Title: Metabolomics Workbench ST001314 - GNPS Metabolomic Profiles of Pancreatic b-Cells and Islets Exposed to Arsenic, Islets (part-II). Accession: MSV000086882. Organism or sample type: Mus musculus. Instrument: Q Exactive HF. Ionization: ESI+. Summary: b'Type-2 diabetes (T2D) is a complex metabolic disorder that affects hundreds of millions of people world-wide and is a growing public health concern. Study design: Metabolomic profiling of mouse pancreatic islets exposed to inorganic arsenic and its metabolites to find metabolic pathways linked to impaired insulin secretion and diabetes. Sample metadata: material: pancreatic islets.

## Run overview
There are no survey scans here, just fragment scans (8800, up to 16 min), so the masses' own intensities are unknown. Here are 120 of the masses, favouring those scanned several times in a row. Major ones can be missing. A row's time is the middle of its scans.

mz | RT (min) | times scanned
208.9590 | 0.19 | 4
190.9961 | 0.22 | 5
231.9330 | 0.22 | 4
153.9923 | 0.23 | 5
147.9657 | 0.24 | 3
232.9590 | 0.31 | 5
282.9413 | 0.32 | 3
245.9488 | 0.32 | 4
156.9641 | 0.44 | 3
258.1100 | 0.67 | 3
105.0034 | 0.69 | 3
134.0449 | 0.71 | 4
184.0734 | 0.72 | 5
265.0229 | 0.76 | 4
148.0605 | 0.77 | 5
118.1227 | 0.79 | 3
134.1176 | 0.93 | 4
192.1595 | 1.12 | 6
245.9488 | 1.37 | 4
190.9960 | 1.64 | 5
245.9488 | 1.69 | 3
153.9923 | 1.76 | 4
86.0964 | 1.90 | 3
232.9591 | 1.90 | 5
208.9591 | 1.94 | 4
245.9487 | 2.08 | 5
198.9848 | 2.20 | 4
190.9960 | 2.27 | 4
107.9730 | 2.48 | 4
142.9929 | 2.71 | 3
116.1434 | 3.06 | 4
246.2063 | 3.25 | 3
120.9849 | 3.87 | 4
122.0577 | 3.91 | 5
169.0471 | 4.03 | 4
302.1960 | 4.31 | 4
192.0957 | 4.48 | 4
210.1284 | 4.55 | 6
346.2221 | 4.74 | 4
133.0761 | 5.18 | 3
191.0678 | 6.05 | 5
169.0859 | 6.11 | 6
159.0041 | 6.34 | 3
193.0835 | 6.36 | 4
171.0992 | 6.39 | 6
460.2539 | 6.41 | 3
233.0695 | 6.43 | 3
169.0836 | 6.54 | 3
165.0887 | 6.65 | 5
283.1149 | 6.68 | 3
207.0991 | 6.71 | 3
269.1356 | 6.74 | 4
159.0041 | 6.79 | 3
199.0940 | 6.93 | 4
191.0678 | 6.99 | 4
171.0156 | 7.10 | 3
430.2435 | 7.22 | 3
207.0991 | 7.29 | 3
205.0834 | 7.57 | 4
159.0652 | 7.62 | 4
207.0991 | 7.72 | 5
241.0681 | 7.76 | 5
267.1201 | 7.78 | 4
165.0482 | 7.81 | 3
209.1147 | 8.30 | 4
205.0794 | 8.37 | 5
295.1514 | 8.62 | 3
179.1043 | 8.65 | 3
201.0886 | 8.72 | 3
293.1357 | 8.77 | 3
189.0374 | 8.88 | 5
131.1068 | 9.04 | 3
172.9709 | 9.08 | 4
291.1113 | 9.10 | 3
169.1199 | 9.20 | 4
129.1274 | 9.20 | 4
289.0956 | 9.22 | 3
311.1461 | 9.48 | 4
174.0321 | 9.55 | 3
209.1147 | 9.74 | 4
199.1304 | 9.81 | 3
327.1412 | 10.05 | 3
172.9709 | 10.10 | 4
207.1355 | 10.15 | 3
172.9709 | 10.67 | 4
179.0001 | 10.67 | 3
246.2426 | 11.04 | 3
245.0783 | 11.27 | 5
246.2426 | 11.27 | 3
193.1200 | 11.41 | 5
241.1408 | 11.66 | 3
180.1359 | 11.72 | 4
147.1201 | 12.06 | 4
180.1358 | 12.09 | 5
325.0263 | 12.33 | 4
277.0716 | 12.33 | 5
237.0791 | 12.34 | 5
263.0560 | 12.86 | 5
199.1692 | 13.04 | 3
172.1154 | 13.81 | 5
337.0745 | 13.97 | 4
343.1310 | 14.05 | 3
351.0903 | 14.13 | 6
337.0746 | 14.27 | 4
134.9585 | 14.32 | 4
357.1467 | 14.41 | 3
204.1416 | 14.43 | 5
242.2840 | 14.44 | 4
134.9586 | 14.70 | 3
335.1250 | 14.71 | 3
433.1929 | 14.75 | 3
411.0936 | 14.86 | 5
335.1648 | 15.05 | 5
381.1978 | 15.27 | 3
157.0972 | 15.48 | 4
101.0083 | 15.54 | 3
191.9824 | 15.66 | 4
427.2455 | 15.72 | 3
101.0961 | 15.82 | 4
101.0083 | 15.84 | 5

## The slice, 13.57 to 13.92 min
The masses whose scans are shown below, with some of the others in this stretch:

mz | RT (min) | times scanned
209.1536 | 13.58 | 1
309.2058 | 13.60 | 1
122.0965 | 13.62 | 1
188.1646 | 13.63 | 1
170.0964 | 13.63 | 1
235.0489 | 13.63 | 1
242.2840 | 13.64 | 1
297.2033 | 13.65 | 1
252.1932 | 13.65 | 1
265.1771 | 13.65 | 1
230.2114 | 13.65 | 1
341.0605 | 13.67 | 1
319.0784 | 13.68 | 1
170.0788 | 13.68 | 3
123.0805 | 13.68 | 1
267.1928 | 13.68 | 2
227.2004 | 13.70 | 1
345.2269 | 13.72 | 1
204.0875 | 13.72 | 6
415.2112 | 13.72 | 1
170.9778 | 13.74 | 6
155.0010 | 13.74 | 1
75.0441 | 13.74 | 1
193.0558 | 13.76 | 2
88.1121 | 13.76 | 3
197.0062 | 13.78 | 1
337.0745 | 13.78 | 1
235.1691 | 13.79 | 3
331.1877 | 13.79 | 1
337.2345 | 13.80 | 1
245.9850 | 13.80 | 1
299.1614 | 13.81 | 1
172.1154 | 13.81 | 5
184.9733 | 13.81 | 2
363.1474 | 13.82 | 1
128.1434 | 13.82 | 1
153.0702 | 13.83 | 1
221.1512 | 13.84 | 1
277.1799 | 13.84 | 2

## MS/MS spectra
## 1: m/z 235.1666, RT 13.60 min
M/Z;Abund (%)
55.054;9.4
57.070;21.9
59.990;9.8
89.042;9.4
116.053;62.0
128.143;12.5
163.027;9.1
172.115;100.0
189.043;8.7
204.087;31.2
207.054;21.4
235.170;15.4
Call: The ion is C13H24NaO2+. Another ion of the same compound would help confirm this. Much of the strong signal is not assigned to this ion.

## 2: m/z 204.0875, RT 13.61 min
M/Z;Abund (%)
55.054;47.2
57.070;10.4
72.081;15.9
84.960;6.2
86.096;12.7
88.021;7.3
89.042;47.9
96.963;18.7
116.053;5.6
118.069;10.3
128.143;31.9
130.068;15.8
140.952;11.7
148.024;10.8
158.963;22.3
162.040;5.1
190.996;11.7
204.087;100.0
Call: The ion is C9H18NS2+. A better scan would help confirm this. Confidence 0.92.
Fragment ions:
204.087 = C9H18NS2+ (precursor)
162.040 = C6H12NS2+ (loss of C3H6)
148.024 = C5H10NS2+ (loss of C4H8)
130.068 = C6H12NS+ (loss of C3H6S)
128.143 = C8H18N+ (loss of CS2)
118.069 = C5H12NS+ (loss of C4H6S)
116.053 = C5H10NS+ (loss of C4H8S)
89.042 = C4H9S+ (loss of C5H9NS)
88.021 = C3H6NS+ (loss of C6H12S)
86.096 = C5H12N+ (loss of C4H6S2)
72.081 = C4H10N+ (loss of C5H8S2)
57.070 = C4H9+ (loss of C5H9NS2)
55.054 = C4H7+ (loss of C5H11NS2)

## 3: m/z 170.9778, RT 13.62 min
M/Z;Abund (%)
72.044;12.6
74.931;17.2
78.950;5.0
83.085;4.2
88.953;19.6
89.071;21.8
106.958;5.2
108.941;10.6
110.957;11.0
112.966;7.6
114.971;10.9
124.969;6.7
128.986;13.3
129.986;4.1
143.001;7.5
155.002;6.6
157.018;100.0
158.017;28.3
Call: Mass differences fit C2H4O2 to 110.957.

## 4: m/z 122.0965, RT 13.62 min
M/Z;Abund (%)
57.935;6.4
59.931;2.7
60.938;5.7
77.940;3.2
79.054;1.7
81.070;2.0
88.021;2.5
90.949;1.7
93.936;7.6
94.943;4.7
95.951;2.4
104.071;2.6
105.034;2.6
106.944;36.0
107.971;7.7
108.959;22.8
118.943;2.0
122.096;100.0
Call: Tentative composition C8H12N+. This spectrum alone may not be enough to confirm it.

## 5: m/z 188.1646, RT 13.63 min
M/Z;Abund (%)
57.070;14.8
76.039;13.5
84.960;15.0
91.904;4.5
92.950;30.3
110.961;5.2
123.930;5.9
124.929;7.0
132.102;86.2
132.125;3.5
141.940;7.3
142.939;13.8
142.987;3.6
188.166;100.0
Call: Mass differences fit C4H8 to 132.102.

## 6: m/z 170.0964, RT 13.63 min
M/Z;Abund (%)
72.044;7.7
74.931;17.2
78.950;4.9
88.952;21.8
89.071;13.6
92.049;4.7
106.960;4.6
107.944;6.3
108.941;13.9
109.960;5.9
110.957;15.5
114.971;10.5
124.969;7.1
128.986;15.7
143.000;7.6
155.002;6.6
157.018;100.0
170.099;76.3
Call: Unassigned.

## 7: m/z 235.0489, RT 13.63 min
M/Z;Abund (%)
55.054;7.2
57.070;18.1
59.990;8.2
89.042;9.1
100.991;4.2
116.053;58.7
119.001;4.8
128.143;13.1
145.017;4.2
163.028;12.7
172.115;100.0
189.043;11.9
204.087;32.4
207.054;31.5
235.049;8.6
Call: Reads as metal adduct ion. A better scan would help confirm this. Confidence 0.88.

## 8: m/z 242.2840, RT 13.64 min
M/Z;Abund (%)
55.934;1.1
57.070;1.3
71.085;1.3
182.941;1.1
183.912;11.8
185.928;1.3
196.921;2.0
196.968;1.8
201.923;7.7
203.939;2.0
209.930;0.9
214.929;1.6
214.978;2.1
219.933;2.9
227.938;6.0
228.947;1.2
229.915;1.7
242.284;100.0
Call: Tentative composition C16H36N+.

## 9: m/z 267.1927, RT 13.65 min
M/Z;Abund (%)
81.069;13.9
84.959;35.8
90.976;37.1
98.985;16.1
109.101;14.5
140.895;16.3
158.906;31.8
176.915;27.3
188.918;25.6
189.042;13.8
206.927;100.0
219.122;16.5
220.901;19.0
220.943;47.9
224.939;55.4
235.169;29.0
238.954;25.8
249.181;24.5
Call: Unknown.

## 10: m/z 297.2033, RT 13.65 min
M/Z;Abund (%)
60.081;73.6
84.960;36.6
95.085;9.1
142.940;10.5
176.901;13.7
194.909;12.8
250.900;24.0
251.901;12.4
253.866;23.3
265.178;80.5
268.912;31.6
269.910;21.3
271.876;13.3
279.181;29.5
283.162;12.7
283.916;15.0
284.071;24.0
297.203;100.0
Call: Mass differences fit CH4O to 265.178.

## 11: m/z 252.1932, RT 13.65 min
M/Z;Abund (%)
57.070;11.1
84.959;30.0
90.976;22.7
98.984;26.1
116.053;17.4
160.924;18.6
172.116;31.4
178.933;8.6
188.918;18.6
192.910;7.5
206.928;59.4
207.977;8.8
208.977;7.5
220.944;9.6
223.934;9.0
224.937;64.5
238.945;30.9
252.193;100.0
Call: The ion is C13H27NNaO2+. Another ion of the same compound would help confirm this. Much of the strong signal is not assigned to this ion.

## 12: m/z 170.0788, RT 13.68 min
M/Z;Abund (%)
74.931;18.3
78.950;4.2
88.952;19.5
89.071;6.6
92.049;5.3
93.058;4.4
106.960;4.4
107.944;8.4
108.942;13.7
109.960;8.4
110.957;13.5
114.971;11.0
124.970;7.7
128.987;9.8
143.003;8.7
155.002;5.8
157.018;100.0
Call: The ion is C6H13NNaO3+. Another ion of the same compound would help confirm this. Much of the strong signal is not assigned to this ion.

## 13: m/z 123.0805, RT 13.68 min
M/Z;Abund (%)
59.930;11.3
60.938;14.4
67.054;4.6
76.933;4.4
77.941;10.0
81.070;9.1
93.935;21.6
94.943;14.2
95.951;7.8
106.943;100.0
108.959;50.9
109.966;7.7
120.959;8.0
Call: C8H11O+; most likely C8H10O as [M+H]+. No structure assigned.

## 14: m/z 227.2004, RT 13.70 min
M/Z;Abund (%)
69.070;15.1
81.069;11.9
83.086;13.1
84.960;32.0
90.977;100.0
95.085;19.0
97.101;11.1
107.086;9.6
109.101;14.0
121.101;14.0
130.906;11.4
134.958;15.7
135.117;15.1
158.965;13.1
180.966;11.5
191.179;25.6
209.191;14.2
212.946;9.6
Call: C14H27O2+; most likely C14H26O2 as [M+H]+. No structure assigned. Much of the strong signal is not assigned to this ion.

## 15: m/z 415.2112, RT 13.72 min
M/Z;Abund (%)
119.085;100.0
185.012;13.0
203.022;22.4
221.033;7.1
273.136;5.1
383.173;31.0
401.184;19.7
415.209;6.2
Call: Tentative composition C24H31O6+. Confidence 0.88.
Fragment ions:
415.209 = C24H31O6+ (precursor)
119.085 = C9H11+

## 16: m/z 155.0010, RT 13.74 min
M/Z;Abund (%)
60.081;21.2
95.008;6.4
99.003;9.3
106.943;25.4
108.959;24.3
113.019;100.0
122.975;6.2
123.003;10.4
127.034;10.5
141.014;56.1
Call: Mass differences fit C2H6O to 108.959.

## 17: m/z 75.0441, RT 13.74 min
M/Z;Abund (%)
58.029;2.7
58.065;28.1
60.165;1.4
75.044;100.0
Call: C3H7O2+; most likely C3H6O2 as [M+H]+. No structure assigned.

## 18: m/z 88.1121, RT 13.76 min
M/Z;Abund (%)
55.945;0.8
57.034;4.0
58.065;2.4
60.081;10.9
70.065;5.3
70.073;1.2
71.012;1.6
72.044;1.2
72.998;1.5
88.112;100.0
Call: C5H14N+; most likely C5H13N as [M+H]+. No structure assigned.

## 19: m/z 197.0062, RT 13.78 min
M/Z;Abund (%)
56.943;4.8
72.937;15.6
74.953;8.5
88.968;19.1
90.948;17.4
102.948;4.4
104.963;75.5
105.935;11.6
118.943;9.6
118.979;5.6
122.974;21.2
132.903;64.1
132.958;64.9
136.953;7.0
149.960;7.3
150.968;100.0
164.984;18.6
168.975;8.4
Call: Reads as inorganic or metal-containing ion. Confidence 0.80.

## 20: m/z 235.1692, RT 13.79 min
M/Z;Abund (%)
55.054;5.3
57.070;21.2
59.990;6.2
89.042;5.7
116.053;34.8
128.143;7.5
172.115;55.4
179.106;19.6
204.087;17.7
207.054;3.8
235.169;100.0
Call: The ion is C15H23O2+. Possibly formed in the source.

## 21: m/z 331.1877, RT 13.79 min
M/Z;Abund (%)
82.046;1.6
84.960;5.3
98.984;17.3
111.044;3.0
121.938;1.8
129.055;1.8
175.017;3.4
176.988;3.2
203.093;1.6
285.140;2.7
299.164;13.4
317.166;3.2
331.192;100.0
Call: No annotation.

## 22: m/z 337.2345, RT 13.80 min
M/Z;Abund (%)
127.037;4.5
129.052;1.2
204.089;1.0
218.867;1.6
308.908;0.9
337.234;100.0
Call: C18H34NaO4+; most likely C18H34O4 as [M+Na]+. No structure assigned. Confidence 0.78.
Fragment ions:
337.234 = C18H34NaO4+ (precursor)
129.052 = C4H10NaO3+
127.037 = C4H8NaO3+

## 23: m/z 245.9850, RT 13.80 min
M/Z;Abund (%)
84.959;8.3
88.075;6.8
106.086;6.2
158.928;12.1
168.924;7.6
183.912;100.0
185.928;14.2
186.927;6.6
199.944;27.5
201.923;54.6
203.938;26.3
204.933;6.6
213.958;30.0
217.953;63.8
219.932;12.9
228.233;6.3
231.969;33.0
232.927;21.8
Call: Reads as inorganic or metal-containing ion. Confidence 0.80.

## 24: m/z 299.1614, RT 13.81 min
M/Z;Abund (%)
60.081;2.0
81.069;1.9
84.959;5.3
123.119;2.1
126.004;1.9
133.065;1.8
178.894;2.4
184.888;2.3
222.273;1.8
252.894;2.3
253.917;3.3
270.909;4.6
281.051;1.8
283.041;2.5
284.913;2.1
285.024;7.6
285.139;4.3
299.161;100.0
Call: The ion is C17H24NaO3+. Another ion of the same compound would help confirm this.

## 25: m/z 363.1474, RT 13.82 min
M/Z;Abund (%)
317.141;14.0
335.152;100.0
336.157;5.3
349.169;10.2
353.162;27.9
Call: Formula candidates: C16H27O7S+, score 0.51. Assuming C16H27O7S+: fragment formulas: 335.152 C15H27O6S+, 317.141 C15H25O5S+. Mass differences fit CO to 335.152, CH2O2 to 317.141.

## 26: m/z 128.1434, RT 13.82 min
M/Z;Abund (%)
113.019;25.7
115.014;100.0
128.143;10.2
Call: Tentative composition C8H18N+. Much of the strong signal is not assigned to this ion.

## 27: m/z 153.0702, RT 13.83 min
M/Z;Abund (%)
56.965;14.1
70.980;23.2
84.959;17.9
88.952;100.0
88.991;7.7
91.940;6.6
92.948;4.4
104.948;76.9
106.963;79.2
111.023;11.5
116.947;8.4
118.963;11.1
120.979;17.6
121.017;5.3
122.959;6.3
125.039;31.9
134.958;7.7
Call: Mass differences fit C2H4 to 125.039, C3H6 to 111.023.

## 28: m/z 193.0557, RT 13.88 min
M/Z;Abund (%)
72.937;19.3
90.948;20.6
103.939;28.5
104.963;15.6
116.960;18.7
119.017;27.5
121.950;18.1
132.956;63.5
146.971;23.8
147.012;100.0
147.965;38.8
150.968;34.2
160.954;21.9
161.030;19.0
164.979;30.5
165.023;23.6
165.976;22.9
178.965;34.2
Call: Mass differences fit C2H4 to 165.023, CH4O to 161.030.

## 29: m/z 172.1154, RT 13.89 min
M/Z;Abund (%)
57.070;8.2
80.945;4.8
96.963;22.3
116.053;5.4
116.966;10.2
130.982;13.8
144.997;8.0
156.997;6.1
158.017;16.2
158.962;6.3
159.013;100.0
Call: The ion is C9H18NS+. Possibly formed in the source. Much of the strong signal is not assigned to this ion.

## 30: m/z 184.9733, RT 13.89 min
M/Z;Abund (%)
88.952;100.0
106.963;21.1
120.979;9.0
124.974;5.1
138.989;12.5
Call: Reads as inorganic or metal-containing ion. Confidence 0.80.

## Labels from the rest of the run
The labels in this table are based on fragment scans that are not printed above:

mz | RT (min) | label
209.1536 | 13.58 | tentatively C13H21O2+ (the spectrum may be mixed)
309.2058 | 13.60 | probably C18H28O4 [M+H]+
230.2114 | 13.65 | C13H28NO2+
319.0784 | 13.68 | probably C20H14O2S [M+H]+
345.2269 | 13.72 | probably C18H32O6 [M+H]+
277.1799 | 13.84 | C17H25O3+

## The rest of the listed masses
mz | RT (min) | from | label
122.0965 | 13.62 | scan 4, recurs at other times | tentatively C8H12N+ (perhaps background, or a peak's tail)
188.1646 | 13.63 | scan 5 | unlabelled
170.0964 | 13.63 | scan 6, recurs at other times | unlabelled (perhaps background, or a peak's tail)
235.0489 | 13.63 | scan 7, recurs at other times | probably a metal adduct ion (perhaps background, or a peak's tail)
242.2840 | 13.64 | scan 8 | tentatively C16H36N+
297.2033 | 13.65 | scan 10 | unlabelled
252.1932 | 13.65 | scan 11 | probably C13H27NNaO2+ (the spectrum may be mixed)
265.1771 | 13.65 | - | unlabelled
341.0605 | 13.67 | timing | probably [M+Na]+ of the molecule that gives 319.0784 (C20H14O2S)
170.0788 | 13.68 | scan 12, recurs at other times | probably C6H13NNaO3+ (the spectrum may be mixed) (perhaps background, or a peak's tail)
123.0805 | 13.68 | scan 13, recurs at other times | probably C8H10O [M+H]+ (perhaps background, or a peak's tail)
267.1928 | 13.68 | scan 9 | unlabelled
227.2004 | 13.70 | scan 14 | probably C14H26O2 [M+H]+ (the spectrum may be mixed)
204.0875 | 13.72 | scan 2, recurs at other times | probably C9H18NS2+ (perhaps background, or a peak's tail)
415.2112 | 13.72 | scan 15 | tentatively C24H31O6+
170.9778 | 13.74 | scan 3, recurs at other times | unlabelled (perhaps background, or a peak's tail)
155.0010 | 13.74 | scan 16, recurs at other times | unlabelled (perhaps background, or a peak's tail)
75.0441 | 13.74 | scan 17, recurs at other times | probably C3H6O2 [M+H]+ (perhaps background, or a peak's tail)
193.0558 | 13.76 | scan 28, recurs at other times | unlabelled (perhaps background, or a peak's tail)
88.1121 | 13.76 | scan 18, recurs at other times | probably C5H13N [M+H]+ (perhaps background, or a peak's tail)
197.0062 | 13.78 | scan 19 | probably an inorganic or metal-containing ion
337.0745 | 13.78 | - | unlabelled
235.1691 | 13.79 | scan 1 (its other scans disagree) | probably C13H24NaO2+ (the spectrum may be mixed)
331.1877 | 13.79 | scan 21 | unlabelled
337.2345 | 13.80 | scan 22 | probably C18H34O4 [M+Na]+
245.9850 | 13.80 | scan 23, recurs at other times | probably an inorganic or metal-containing ion (perhaps background, or a peak's tail)
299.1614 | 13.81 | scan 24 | probably C17H24NaO3+
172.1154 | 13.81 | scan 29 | probably C9H18NS+ (the spectrum may be mixed)
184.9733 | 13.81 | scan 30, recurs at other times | probably an inorganic or metal-containing ion (perhaps background, or a peak's tail)
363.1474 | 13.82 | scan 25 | unlabelled
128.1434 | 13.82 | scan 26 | tentatively C8H18N+ (the spectrum may be mixed)
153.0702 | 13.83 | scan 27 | unlabelled
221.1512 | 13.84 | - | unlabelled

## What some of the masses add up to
- At 13.68 min, 2 masses probably come from one molecule, C20H14O2S: 319.0784 [M+H]+ and 341.0605 [M+Na]+.